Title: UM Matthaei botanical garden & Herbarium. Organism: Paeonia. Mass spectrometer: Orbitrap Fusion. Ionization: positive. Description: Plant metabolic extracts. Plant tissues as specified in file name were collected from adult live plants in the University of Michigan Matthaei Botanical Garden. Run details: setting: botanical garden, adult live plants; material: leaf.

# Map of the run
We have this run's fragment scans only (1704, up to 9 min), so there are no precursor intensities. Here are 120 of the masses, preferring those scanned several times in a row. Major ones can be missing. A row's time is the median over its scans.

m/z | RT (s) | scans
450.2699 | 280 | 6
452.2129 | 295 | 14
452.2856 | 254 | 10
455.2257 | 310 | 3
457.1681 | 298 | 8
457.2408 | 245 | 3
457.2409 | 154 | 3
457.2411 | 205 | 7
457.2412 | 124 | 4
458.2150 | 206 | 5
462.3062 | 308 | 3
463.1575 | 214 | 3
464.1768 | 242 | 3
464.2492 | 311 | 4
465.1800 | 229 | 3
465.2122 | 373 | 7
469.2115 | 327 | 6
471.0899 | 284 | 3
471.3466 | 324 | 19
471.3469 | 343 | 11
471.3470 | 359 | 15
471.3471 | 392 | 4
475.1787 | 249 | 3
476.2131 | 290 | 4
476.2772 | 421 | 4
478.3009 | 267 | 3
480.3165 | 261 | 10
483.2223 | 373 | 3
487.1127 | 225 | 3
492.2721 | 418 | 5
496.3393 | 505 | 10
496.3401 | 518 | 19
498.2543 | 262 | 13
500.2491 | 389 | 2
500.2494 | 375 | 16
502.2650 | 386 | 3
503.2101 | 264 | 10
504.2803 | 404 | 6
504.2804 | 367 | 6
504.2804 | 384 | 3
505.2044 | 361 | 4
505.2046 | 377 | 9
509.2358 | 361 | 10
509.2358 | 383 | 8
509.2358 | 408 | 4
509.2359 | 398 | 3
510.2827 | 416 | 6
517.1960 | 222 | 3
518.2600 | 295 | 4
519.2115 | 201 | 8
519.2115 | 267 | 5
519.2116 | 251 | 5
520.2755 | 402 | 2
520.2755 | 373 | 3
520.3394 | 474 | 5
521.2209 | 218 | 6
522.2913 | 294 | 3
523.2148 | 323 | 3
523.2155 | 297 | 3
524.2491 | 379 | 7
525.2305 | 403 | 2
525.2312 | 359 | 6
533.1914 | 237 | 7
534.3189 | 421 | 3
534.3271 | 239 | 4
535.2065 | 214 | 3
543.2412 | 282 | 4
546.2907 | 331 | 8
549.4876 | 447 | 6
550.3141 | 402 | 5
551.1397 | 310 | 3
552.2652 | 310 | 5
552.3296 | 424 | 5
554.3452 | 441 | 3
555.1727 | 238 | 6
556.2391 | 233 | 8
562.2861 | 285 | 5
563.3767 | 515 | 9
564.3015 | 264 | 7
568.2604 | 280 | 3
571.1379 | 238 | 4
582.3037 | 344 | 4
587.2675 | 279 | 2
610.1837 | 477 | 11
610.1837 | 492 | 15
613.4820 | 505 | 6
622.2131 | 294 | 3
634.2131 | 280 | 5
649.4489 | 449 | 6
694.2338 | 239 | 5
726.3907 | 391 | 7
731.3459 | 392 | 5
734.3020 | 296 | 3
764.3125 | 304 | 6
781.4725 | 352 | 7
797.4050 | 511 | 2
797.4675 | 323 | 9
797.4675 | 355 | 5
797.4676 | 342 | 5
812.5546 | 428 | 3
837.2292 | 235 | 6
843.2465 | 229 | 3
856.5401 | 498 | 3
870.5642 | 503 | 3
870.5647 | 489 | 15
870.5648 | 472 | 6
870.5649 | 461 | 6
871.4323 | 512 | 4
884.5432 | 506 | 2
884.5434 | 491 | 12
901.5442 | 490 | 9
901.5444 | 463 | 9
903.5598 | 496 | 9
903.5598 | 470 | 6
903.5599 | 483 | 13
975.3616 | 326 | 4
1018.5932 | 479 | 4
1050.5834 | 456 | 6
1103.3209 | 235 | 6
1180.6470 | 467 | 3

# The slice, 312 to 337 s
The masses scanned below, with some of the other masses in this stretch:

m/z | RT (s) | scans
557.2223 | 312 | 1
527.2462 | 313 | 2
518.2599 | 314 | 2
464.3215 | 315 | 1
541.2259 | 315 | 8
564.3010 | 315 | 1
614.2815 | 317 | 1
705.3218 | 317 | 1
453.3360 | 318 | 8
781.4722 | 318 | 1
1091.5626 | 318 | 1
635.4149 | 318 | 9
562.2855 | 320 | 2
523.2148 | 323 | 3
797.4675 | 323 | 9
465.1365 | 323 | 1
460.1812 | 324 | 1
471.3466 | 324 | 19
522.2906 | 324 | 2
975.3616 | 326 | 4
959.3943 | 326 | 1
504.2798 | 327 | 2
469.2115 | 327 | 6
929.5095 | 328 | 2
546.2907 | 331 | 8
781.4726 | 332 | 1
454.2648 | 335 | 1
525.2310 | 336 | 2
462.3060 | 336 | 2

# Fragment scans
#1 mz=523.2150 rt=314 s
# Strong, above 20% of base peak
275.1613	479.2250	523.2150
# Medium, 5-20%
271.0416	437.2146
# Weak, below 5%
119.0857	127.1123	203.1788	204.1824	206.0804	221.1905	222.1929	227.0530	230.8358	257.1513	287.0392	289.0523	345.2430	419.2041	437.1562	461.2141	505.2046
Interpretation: Likely formula C24H36O11 ([M+Na]+, ion C24H36NaO11+).
Annotated peaks:
523.2150 = C24H36NaO11+ precursor
505.2046 = C24H34NaO10+ (H2O lost)
479.2250 = C23H36NaO9+ (CO2 lost)
461.2141 = C23H34NaO8+ (CH2O3 lost)
437.2146 = C21H34NaO8+ (C3H2O3 lost)
289.0523 = C9H14NaO9+
275.1613 = C15H24NaO3+

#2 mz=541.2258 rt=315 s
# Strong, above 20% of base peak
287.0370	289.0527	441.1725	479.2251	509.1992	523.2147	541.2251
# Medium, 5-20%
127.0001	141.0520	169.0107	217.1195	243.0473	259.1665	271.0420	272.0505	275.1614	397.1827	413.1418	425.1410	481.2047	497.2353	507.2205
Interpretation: Likely formula C24H38O12 ([M+Na]+, ion C24H38NaO12+).
Annotated peaks:
541.2251 = C24H38NaO12+ precursor
523.2147 = C24H36NaO11+ (H2O lost)
509.1992 = C23H34NaO11+ (CH4O lost)
497.2353 = C23H38NaO10+ (CO2 lost)
481.2047 = C22H34NaO10+ (C2H4O2 lost)
479.2251 = C23H36NaO9+ (CH2O3 lost)
441.1725 = C19H30NaO10+
425.1410 = C18H26NaO10+
413.1418 = C17H26NaO10+
397.1827 = C18H30NaO8+
289.0527 = C9H14NaO9+
287.0370 = C9H12NaO9+
275.1614 = C15H24NaO3+
271.0420 = C9H12NaO8+
259.1665 = C15H24NaO2+
243.0473 = C8H12NaO7+
217.1195 = C12H18NaO2+
169.0107 = C5H6NaO5+
141.0520 = C5H10NaO3+
127.0001 = C3H4NaO4+

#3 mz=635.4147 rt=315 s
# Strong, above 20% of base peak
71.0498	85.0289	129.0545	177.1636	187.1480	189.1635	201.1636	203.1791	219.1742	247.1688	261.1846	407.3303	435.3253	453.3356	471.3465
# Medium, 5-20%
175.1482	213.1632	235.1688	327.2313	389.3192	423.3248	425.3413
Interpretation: Likely formula C36H58O9 ([M+H]+, ion C36H59O9+). Likely class: Prenol lipids.
Candidates for C36H58O9 [M+H]+, with the chance of each:
CC1OC(OC2C(O)CC3(C)C(CCC4(C)C3CC=C3C5CC(C)(C)CCC5(C(=O)O)CCC34C)C2(C)CO)C(O)C(O)C1O (in silico) (11%)
other (89%)
Annotated peaks:
471.3465 = C30H47O4+
453.3356 = C30H45O3+
425.3413 = C29H45O2+
407.3303 = C29H43O+
327.2313 = C22H31O2+
261.1846 = C17H25O2+
247.1688 = C16H23O2+
235.1688 = C15H23O2+
219.1742 = C15H23O+
213.1632 = C16H21+
203.1791 = C15H23+
201.1636 = C15H21+
189.1635 = C14H21+
187.1480 = C14H19+
177.1636 = C13H21+
175.1482 = C13H19+
129.0545 = C6H9O3+
85.0289 = C4H5O2+
71.0498 = C4H7O+

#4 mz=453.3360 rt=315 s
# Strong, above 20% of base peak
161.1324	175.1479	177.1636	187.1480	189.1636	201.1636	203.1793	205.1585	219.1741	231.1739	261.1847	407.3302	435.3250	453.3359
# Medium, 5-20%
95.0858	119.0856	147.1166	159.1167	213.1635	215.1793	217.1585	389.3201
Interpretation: Ion formula C30H45O3+; adduct and structure open. Likely class: Prenol lipids.
Annotated peaks:
453.3359 = C30H45O3+ precursor
435.3250 = C30H43O2+ (H2O lost)
407.3302 = C29H43O+ (CH2O2 lost)
389.3201 = C29H41+ (CH2O2 + H2O lost)
261.1847 = C17H25O2+
231.1739 = C16H23O+
219.1741 = C15H23O+
217.1585 = C15H21O+
215.1793 = C16H23+
213.1635 = C16H21+
205.1585 = C14H21O+
203.1793 = C15H23+
201.1636 = C15H21+
189.1636 = C14H21+
187.1480 = C14H19+
177.1636 = C13H21+
175.1479 = C13H19+
161.1324 = C12H17+
159.1167 = C12H15+
147.1166 = C11H15+
119.0856 = C9H11+
95.0858 = C7H11+

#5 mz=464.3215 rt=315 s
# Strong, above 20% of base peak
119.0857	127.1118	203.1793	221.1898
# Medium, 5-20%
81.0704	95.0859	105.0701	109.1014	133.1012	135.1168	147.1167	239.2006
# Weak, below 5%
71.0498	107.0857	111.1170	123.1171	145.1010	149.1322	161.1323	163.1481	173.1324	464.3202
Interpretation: Ion formula C23H46NO8+; adduct and structure open.
Annotated peaks:
464.3202 = C23H46NO8+ precursor
239.2006 = C15H27O2+
221.1898 = C15H25O+
203.1793 = C15H23+
173.1324 = C13H17+
161.1323 = C12H17+
149.1322 = C11H17+
147.1167 = C11H15+
135.1168 = C10H15+
133.1012 = C10H13+
127.1118 = C8H15O+
123.1171 = C9H15+
119.0857 = C9H11+
111.1170 = C8H15+
109.1014 = C8H13+
107.0857 = C8H11+
105.0701 = C8H9+
95.0859 = C7H11+
81.0704 = C6H9+

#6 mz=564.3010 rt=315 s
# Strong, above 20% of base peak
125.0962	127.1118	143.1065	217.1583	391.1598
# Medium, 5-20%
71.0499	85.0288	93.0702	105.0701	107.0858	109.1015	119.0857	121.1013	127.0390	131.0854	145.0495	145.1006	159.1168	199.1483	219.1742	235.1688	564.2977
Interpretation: Likely formula C26H42O12 ([M+NH4]+, ion C26H46NO12+).
Annotated peaks:
564.2977 = C26H46NO12+ precursor
391.1598 = C17H27O10+
235.1688 = C15H23O2+
219.1742 = C15H23O+
217.1583 = C15H21O+
199.1483 = C15H19+
159.1168 = C12H15+
145.1006 = C11H13+
145.0495 = C6H9O4+
143.1065 = C8H15O2+
131.0854 = C10H11+
127.1118 = C8H15O+
127.0390 = C6H7O3+
125.0962 = C8H13O+
121.1013 = C9H13+
119.0857 = C9H11+
109.1015 = C8H13+
107.0858 = C8H11+
105.0701 = C8H9+
93.0702 = C7H9+
85.0288 = C4H5O2+
71.0499 = C4H7O+

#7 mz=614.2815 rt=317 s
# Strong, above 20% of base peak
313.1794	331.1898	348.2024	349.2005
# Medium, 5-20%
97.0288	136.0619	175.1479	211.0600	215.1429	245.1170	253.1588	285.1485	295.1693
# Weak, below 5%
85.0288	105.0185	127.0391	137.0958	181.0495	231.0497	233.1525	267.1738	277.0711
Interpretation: Ion formula probably C29H44NO13+.
Annotated peaks:
349.2005 = C20H29O5+
348.2024 = C16H30NO7+
331.1898 = C20H27O4+
313.1794 = C20H25O3+
295.1693 = C20H23O2+
285.1485 = C18H21O3+
253.1588 = C18H21O+
245.1170 = C15H17O3+
215.1429 = C15H19O+
211.0600 = C10H11O5+
175.1479 = C13H19+
97.0288 = C5H5O2+
85.0288 = C4H5O2+

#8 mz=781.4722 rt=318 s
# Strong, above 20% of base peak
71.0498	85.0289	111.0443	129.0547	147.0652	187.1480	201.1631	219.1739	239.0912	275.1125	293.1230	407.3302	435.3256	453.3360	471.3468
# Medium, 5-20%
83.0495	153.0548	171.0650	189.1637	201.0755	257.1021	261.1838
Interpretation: [M+H]+ of C42H68O13; a weak lead is CC1OC(OC2CCC3(C)C(CCC4(C)C3CC=C3C5CC(C)(C)CCC5(C(=O)O)CCC34C)C2(C)CO)C(OC2OC(CO)C(O)C(O)C2O)C(O)C1O or something close to it.
Annotated peaks:
471.3468 = C30H47O4+
453.3360 = C30H45O3+
435.3256 = C30H43O2+
407.3302 = C29H43O+
293.1230 = C12H21O8+
275.1125 = C12H19O7+
257.1021 = C12H17O6+
239.0912 = C12H15O5+
219.1739 = C15H23O+
201.1631 = C15H21+
201.0755 = C9H13O5+
189.1637 = C14H21+
187.1480 = C14H19+
171.0650 = C8H11O4+
153.0548 = C8H9O3+
147.0652 = C6H11O4+
129.0547 = C6H9O3+
111.0443 = C6H7O2+
85.0289 = C4H5O2+
83.0495 = C5H7O+
71.0498 = C4H7O+

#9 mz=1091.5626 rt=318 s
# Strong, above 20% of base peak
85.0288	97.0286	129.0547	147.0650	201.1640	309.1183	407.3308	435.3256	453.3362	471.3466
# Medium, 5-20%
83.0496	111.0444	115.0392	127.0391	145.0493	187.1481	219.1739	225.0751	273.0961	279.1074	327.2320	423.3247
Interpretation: Level 2: C53H86O23 | [M+H]+ | CC1OC(OC2C(OC(=O)C34CCC(C)(C)CC3C3=CCC5C6(C)CC(O)C(OC7OC(CO)C(O)C(O)C7O)C(C)(CO)C6CCC5(C)C3(C)CC4)OC(CO)C(O)C2O)C(O)C(O)C1OC1OCC(O)C(O)C1O Isomers are not excluded. Class: Prenol lipids.
Annotated peaks:
471.3466 = C30H47O4+
453.3362 = C30H45O3+
435.3256 = C30H43O2+
407.3308 = C29H43O+
309.1183 = C12H21O9+
279.1074 = C11H19O8+
225.0751 = C11H13O5+
219.1739 = C15H23O+
201.1640 = C15H21+
187.1481 = C14H19+
147.0650 = C6H11O4+
145.0493 = C6H9O4+
129.0547 = C6H9O3+
127.0391 = C6H7O3+
115.0392 = C5H7O3+
111.0444 = C6H7O2+
97.0286 = C5H5O2+
85.0288 = C4H5O2+
83.0496 = C5H7O+

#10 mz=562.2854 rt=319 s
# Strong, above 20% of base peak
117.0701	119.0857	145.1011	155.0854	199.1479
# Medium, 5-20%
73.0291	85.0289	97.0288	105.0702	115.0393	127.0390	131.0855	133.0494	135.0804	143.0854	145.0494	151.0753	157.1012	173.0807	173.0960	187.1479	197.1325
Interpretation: Likely formula C26H40O12 ([M+NH4]+, ion C26H44NO12+).
Annotated peaks:
199.1479 = C15H19+
197.1325 = C15H17+
187.1479 = C14H19+
173.0960 = C12H13O+
173.0807 = C8H13O4+
157.1012 = C12H13+
155.0854 = C12H11+
151.0753 = C9H11O2+
145.1011 = C11H13+
145.0494 = C6H9O4+
143.0854 = C11H11+
135.0804 = C9H11O+
133.0494 = C5H9O4+
131.0855 = C10H11+
127.0390 = C6H7O3+
119.0857 = C9H11+
117.0701 = C9H9+
115.0393 = C5H7O3+
105.0702 = C8H9+
97.0288 = C5H5O2+
85.0289 = C4H5O2+
73.0291 = C3H5O2+

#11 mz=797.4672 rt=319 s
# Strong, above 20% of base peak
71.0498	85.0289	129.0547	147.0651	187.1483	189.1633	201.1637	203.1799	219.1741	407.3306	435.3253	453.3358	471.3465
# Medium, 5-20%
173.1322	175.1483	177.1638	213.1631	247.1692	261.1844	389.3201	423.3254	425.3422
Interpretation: Likely formula C42H68O14 ([M+H]+, ion C42H69O14+). Likely class: Prenol lipids.
Annotated peaks:
471.3465 = C30H47O4+
453.3358 = C30H45O3+
435.3253 = C30H43O2+
425.3422 = C29H45O2+
423.3254 = C29H43O2+
407.3306 = C29H43O+
389.3201 = C29H41+
261.1844 = C17H25O2+
247.1692 = C16H23O2+
219.1741 = C15H23O+
213.1631 = C16H21+
203.1799 = C15H23+
201.1637 = C15H21+
189.1633 = C14H21+
187.1483 = C14H19+
177.1638 = C13H21+
175.1483 = C13H19+
173.1322 = C13H17+
147.0651 = C6H11O4+
129.0547 = C6H9O3+
85.0289 = C4H5O2+
71.0498 = C4H7O+

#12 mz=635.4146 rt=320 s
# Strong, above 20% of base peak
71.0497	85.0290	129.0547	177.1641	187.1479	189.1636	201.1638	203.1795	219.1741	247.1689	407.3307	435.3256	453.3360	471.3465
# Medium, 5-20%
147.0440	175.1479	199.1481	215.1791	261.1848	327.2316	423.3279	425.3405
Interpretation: Likely formula C36H58O9 ([M+H]+, ion C36H59O9+). Likely class: Prenol lipids.
Candidates for C36H58O9 [M+H]+, with the chance of each:
CC1OC(OC2C(O)CC3(C)C(CCC4(C)C3CC=C3C5CC(C)(C)CCC5(C(=O)O)CCC34C)C2(C)CO)C(O)C(O)C1O (in silico) (11%)
other (89%)
Annotated peaks:
471.3465 = C30H47O4+
453.3360 = C30H45O3+
407.3307 = C29H43O+
327.2316 = C22H31O2+
261.1848 = C17H25O2+
247.1689 = C16H23O2+
219.1741 = C15H23O+
215.1791 = C16H23+
203.1795 = C15H23+
201.1638 = C15H21+
199.1481 = C15H19+
189.1636 = C14H21+
187.1479 = C14H19+
177.1641 = C13H21+
175.1479 = C13H19+
147.0440 = C9H7O2+
129.0547 = C6H9O3+
85.0290 = C4H5O2+
71.0497 = C4H7O+

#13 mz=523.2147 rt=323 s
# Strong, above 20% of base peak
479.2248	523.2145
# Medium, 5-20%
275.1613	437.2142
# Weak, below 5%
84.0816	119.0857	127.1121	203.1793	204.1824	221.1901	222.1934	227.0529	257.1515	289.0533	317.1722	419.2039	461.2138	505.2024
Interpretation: Likely formula C24H36O11 ([M+Na]+, ion C24H36NaO11+).
Annotated peaks:
523.2145 = C24H36NaO11+ precursor
479.2248 = C23H36NaO9+ (CO2 lost)
461.2138 = C23H34NaO8+ (CH2O3 lost)
437.2142 = C21H34NaO8+ (C3H2O3 lost)
275.1613 = C15H24NaO3+

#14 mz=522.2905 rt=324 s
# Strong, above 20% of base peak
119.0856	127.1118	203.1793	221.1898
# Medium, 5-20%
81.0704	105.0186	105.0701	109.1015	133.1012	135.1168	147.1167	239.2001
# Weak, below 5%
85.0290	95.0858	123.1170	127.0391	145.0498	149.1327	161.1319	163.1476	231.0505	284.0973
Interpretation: Likely formula C24H40O11 ([M+NH4]+, ion C24H44NO11+).
Annotated peaks:
239.2001 = C15H27O2+
221.1898 = C15H25O+
203.1793 = C15H23+
161.1319 = C12H17+
147.1167 = C11H15+
135.1168 = C10H15+
133.1012 = C10H13+
127.1118 = C8H15O+
127.0391 = C6H7O3+
123.1170 = C9H15+
119.0856 = C9H11+
109.1015 = C8H13+
105.0701 = C8H9+
105.0186 = C3H5O4+
95.0858 = C7H11+
81.0704 = C6H9+

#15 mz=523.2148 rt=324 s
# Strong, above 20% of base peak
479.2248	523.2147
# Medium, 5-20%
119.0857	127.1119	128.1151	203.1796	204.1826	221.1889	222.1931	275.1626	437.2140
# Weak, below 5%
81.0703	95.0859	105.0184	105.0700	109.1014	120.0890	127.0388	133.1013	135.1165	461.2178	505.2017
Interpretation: Ion formula probably C24H36NaO11+.
Annotated peaks:
523.2147 = C24H36NaO11+ precursor
479.2248 = C23H36NaO9+ (CO2 lost)
437.2140 = C21H34NaO8+ (C3H2O3 lost)
275.1626 = C15H24NaO3+
203.1796 = C15H23+
135.1165 = C10H15+
127.1119 = C8H15O+
119.0857 = C9H11+
109.1014 = C8H13+
105.0184 = C3H5O4+
95.0859 = C7H11+
81.0703 = C6H9+

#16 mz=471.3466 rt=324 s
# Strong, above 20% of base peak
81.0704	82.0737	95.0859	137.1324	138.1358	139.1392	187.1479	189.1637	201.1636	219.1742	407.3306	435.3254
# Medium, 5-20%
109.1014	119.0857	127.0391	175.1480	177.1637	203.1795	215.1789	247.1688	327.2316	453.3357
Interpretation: Likely formula C30H46O4 ([M+H]+, ion C30H47O4+). Likely class: Prenol lipids.
Candidates, with the chance of each:
CC1(C)CCC2(C(=O)O)CCC3(C)C(=CCC4C5(C)CCC(=O)C(C)(CO)C5CCC43C)C2C1 as [M+H]+ (8%)
C=C(C)C1CCC2(C(=O)O)CCC3(C)C(CCC4C5(C)CCC(=O)C(C)(C)C5C(O)CC43C)C12 as [M+H]+ (7%)
Asiatic Acid, CC1CCC2(C(=O)O)CCC3(C)C(=CCC4C5(C)CC(O)C(O)C(C)(CO)C5CCC43C)C2C1C as [M+H-H2O]+ (3%)
other (82%)
Annotated peaks:
453.3357 = C30H45O3+ (H2O lost)
435.3254 = C30H43O2+ (2 H2O lost)
407.3306 = C29H43O+ (CH2O2 + H2O lost)
327.2316 = C22H31O2+
247.1688 = C16H23O2+
219.1742 = C15H23O+
215.1789 = C16H23+
203.1795 = C15H23+
201.1636 = C15H21+
189.1637 = C14H21+
187.1479 = C14H19+
177.1637 = C13H21+
175.1480 = C13H19+
137.1324 = C10H17+
127.0391 = C6H7O3+
119.0857 = C9H11+
109.1014 = C8H13+
95.0859 = C7H11+
81.0704 = C6H9+

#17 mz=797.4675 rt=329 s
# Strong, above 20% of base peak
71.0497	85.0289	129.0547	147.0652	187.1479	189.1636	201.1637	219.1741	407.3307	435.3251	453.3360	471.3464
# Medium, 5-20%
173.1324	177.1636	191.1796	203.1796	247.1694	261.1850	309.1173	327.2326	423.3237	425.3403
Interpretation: Likely formula C42H68O14 ([M+H]+, ion C42H69O14+). Likely class: Prenol lipids.
Annotated peaks:
471.3464 = C30H47O4+
453.3360 = C30H45O3+
435.3251 = C30H43O2+
407.3307 = C29H43O+
327.2326 = C22H31O2+
261.1850 = C17H25O2+
247.1694 = C16H23O2+
219.1741 = C15H23O+
203.1796 = C15H23+
201.1637 = C15H21+
191.1796 = C14H23+
189.1636 = C14H21+
187.1479 = C14H19+
177.1636 = C13H21+
173.1324 = C13H17+
147.0652 = C6H11O4+
129.0547 = C6H9O3+
85.0289 = C4H5O2+
71.0497 = C4H7O+

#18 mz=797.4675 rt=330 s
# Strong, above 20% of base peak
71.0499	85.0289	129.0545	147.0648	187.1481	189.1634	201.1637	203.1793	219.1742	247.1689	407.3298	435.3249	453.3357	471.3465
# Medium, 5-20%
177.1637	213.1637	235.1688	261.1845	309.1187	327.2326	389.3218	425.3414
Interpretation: Likely formula C42H68O14 ([M+H]+, ion C42H69O14+). Likely class: Prenol lipids.
Annotated peaks:
471.3465 = C30H47O4+
453.3357 = C30H45O3+
435.3249 = C30H43O2+
425.3414 = C29H45O2+
389.3218 = C29H41+
327.2326 = C22H31O2+
309.1187 = C12H21O9+
261.1845 = C17H25O2+
247.1689 = C16H23O2+
235.1688 = C15H23O2+
219.1742 = C15H23O+
213.1637 = C16H21+
203.1793 = C15H23+
201.1637 = C15H21+
189.1634 = C14H21+
187.1481 = C14H19+
177.1637 = C13H21+
147.0648 = C6H11O4+
129.0545 = C6H9O3+
85.0289 = C4H5O2+
71.0499 = C4H7O+

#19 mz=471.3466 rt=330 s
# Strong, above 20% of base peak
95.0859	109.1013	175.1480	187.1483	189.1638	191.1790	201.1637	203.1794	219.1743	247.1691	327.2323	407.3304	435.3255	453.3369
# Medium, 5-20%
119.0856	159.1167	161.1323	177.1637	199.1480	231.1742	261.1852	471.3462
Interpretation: Ion formula C30H47O4+; adduct and structure open. Likely class: Prenol lipids.
Annotated peaks:
471.3462 = C30H47O4+ precursor
453.3369 = C30H45O3+ (H2O lost)
435.3255 = C30H43O2+ (2 H2O lost)
407.3304 = C29H43O+ (CH2O2 + H2O lost)
327.2323 = C22H31O2+
261.1852 = C17H25O2+
247.1691 = C16H23O2+
231.1742 = C16H23O+
219.1743 = C15H23O+
203.1794 = C15H23+
201.1637 = C15H21+
199.1480 = C15H19+
191.1790 = C14H23+
189.1638 = C14H21+
187.1483 = C14H19+
177.1637 = C13H21+
175.1480 = C13H19+
161.1323 = C12H17+
159.1167 = C12H15+
119.0856 = C9H11+
109.1013 = C8H13+
95.0859 = C7H11+

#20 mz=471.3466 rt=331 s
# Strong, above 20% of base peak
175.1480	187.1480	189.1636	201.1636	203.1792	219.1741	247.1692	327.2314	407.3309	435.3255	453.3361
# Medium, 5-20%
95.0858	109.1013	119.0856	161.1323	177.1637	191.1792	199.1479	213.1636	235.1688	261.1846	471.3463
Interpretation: Ion formula C30H47O4+; adduct and structure open. Likely class: Prenol lipids.
Annotated peaks:
471.3463 = C30H47O4+ precursor
453.3361 = C30H45O3+ (H2O lost)
435.3255 = C30H43O2+ (2 H2O lost)
407.3309 = C29H43O+ (CH2O2 + H2O lost)
327.2314 = C22H31O2+
261.1846 = C17H25O2+
247.1692 = C16H23O2+
235.1688 = C15H23O2+
219.1741 = C15H23O+
213.1636 = C16H21+
203.1792 = C15H23+
201.1636 = C15H21+
199.1479 = C15H19+
191.1792 = C14H23+
189.1636 = C14H21+
187.1480 = C14H19+
177.1637 = C13H21+
175.1480 = C13H19+
161.1323 = C12H17+
119.0856 = C9H11+
109.1013 = C8H13+
95.0858 = C7H11+

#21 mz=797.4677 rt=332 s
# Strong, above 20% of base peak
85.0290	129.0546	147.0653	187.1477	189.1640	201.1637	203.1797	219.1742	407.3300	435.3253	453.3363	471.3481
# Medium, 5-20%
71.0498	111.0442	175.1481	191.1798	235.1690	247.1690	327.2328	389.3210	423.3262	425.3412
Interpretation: Likely formula C42H68O14 ([M+H]+, ion C42H69O14+). Likely class: Prenol lipids.
Annotated peaks:
471.3481 = C30H47O4+
453.3363 = C30H45O3+
435.3253 = C30H43O2+
425.3412 = C29H45O2+
423.3262 = C29H43O2+
407.3300 = C29H43O+
389.3210 = C29H41+
327.2328 = C22H31O2+
247.1690 = C16H23O2+
235.1690 = C15H23O2+
219.1742 = C15H23O+
203.1797 = C15H23+
201.1637 = C15H21+
191.1798 = C14H23+
189.1640 = C14H21+
187.1477 = C14H19+
175.1481 = C13H19+
147.0653 = C6H11O4+
129.0546 = C6H9O3+
111.0442 = C6H7O2+
85.0290 = C4H5O2+
71.0498 = C4H7O+

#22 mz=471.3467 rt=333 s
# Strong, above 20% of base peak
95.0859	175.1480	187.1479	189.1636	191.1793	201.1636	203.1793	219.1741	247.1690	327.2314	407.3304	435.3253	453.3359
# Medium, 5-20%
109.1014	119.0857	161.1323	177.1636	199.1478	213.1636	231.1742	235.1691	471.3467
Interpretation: Ion formula C30H47O4+; adduct and structure open. Likely class: Prenol lipids.
Annotated peaks:
471.3467 = C30H47O4+ precursor
453.3359 = C30H45O3+ (H2O lost)
435.3253 = C30H43O2+ (2 H2O lost)
407.3304 = C29H43O+ (CH2O2 + H2O lost)
327.2314 = C22H31O2+
247.1690 = C16H23O2+
235.1691 = C15H23O2+
231.1742 = C16H23O+
219.1741 = C15H23O+
213.1636 = C16H21+
203.1793 = C15H23+
201.1636 = C15H21+
199.1478 = C15H19+
191.1793 = C14H23+
189.1636 = C14H21+
187.1479 = C14H19+
177.1636 = C13H21+
175.1480 = C13H19+
161.1323 = C12H17+
119.0857 = C9H11+
109.1014 = C8H13+
95.0859 = C7H11+

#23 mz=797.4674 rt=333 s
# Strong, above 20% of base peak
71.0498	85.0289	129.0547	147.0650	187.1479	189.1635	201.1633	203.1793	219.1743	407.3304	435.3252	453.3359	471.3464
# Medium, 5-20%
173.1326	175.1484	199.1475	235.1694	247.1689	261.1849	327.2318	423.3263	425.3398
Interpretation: Likely formula C42H68O14 ([M+H]+, ion C42H69O14+). Likely class: Prenol lipids.
Annotated peaks:
471.3464 = C30H47O4+
453.3359 = C30H45O3+
435.3252 = C30H43O2+
423.3263 = C29H43O2+
407.3304 = C29H43O+
327.2318 = C22H31O2+
261.1849 = C17H25O2+
247.1689 = C16H23O2+
235.1694 = C15H23O2+
219.1743 = C15H23O+
203.1793 = C15H23+
201.1633 = C15H21+
199.1475 = C15H19+
189.1635 = C14H21+
187.1479 = C14H19+
175.1484 = C13H19+
173.1326 = C13H17+
147.0650 = C6H11O4+
129.0547 = C6H9O3+
85.0289 = C4H5O2+
71.0498 = C4H7O+

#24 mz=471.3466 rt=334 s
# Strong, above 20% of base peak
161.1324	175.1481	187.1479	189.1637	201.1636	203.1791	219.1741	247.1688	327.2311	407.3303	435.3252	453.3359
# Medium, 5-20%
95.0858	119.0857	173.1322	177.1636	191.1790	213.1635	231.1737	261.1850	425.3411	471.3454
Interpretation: Ion formula C30H47O4+; adduct and structure open. Likely class: Prenol lipids.
Annotated peaks:
471.3454 = C30H47O4+ precursor
453.3359 = C30H45O3+ (H2O lost)
435.3252 = C30H43O2+ (2 H2O lost)
425.3411 = C29H45O2+ (CH2O2 lost)
407.3303 = C29H43O+ (CH2O2 + H2O lost)
261.1850 = C17H25O2+
247.1688 = C16H23O2+
231.1737 = C16H23O+
219.1741 = C15H23O+
213.1635 = C16H21+
203.1791 = C15H23+
201.1636 = C15H21+
191.1790 = C14H23+
189.1637 = C14H21+
187.1479 = C14H19+
177.1636 = C13H21+
175.1481 = C13H19+
173.1322 = C13H17+
161.1324 = C12H17+
119.0857 = C9H11+
95.0858 = C7H11+

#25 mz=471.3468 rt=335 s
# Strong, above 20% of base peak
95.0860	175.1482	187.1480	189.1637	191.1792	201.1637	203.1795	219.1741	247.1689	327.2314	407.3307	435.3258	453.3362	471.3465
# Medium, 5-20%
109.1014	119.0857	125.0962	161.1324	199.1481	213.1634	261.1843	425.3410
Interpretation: Ion formula C30H47O4+; adduct and structure open. Likely class: Prenol lipids.
Annotated peaks:
471.3465 = C30H47O4+ precursor
453.3362 = C30H45O3+ (H2O lost)
435.3258 = C30H43O2+ (2 H2O lost)
425.3410 = C29H45O2+ (CH2O2 lost)
407.3307 = C29H43O+ (CH2O2 + H2O lost)
327.2314 = C22H31O2+
261.1843 = C17H25O2+
247.1689 = C16H23O2+
219.1741 = C15H23O+
213.1634 = C16H21+
203.1795 = C15H23+
201.1637 = C15H21+
199.1481 = C15H19+
191.1792 = C14H23+
189.1637 = C14H21+
187.1480 = C14H19+
175.1482 = C13H19+
161.1324 = C12H17+
125.0962 = C8H13O+
119.0857 = C9H11+
109.1014 = C8H13+
95.0860 = C7H11+

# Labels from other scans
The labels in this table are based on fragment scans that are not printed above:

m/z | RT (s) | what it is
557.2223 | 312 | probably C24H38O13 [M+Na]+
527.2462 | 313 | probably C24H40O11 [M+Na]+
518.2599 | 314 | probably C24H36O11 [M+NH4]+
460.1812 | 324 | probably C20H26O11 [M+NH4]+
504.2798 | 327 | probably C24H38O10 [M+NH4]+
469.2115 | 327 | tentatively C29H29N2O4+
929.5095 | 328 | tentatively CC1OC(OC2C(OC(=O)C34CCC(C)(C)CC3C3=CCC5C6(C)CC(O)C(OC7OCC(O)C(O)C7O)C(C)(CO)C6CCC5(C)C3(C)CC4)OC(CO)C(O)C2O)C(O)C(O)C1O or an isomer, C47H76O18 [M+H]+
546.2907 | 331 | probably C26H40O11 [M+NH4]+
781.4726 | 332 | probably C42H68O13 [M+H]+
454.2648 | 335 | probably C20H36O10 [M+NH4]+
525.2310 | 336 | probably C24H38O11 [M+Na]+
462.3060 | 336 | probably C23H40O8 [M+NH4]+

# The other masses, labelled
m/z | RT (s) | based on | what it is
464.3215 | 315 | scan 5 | C23H46NO8+
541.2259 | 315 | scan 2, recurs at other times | probably C24H38O12 [M+Na]+ (perhaps background, or a peak's tail)
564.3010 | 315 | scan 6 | probably C26H42O12 [M+NH4]+
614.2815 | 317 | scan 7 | tentatively C29H44NO13+
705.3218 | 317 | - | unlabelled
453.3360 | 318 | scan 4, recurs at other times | C30H45O3+ (perhaps background, or a peak's tail)
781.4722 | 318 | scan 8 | tentatively CC1OC(OC2CCC3(C)C(CCC4(C)C3CC=C3C5CC(C)(C)CCC5(C(=O)O)CCC34C)C2(C)CO)C(OC2OC(CO)C(O)C(O)C2O)C(O)C1O or an isomer, C42H68O13 [M+H]+
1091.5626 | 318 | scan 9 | putatively CC1OC(OC2C(OC(=O)C34CCC(C)(C)CC3C3=CCC5C6(C)CC(O)C(OC7OC(CO)C(O)C(O)C7O)C(C)(CO)C6CCC5(C)C3(C)CC4)OC(CO)C(O)C2O)C(O)C(O)C1OC1OCC(O)C(O)C1O or an isomer, C53H86O23 [M+H]+
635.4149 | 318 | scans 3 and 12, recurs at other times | probably C36H58O9 [M+H]+ (perhaps background, or a peak's tail)
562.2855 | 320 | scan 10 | probably C26H40O12 [M+NH4]+
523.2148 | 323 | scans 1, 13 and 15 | probably C24H36O11 [M+Na]+
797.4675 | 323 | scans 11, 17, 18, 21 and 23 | probably C42H68O14 [M+H]+
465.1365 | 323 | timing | probably [M+Na]+ of the molecule that gives 460.1812 (C20H26O11)
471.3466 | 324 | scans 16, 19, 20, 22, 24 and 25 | probably C30H46O4 [M+H]+
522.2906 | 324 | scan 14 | probably C24H40O11 [M+NH4]+
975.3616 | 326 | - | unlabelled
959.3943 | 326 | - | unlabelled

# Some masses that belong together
- At 324 s, 2 masses probably come from one molecule, C20H26O11: 460.1812 [M+NH4]+ and 465.1365 [M+Na]+.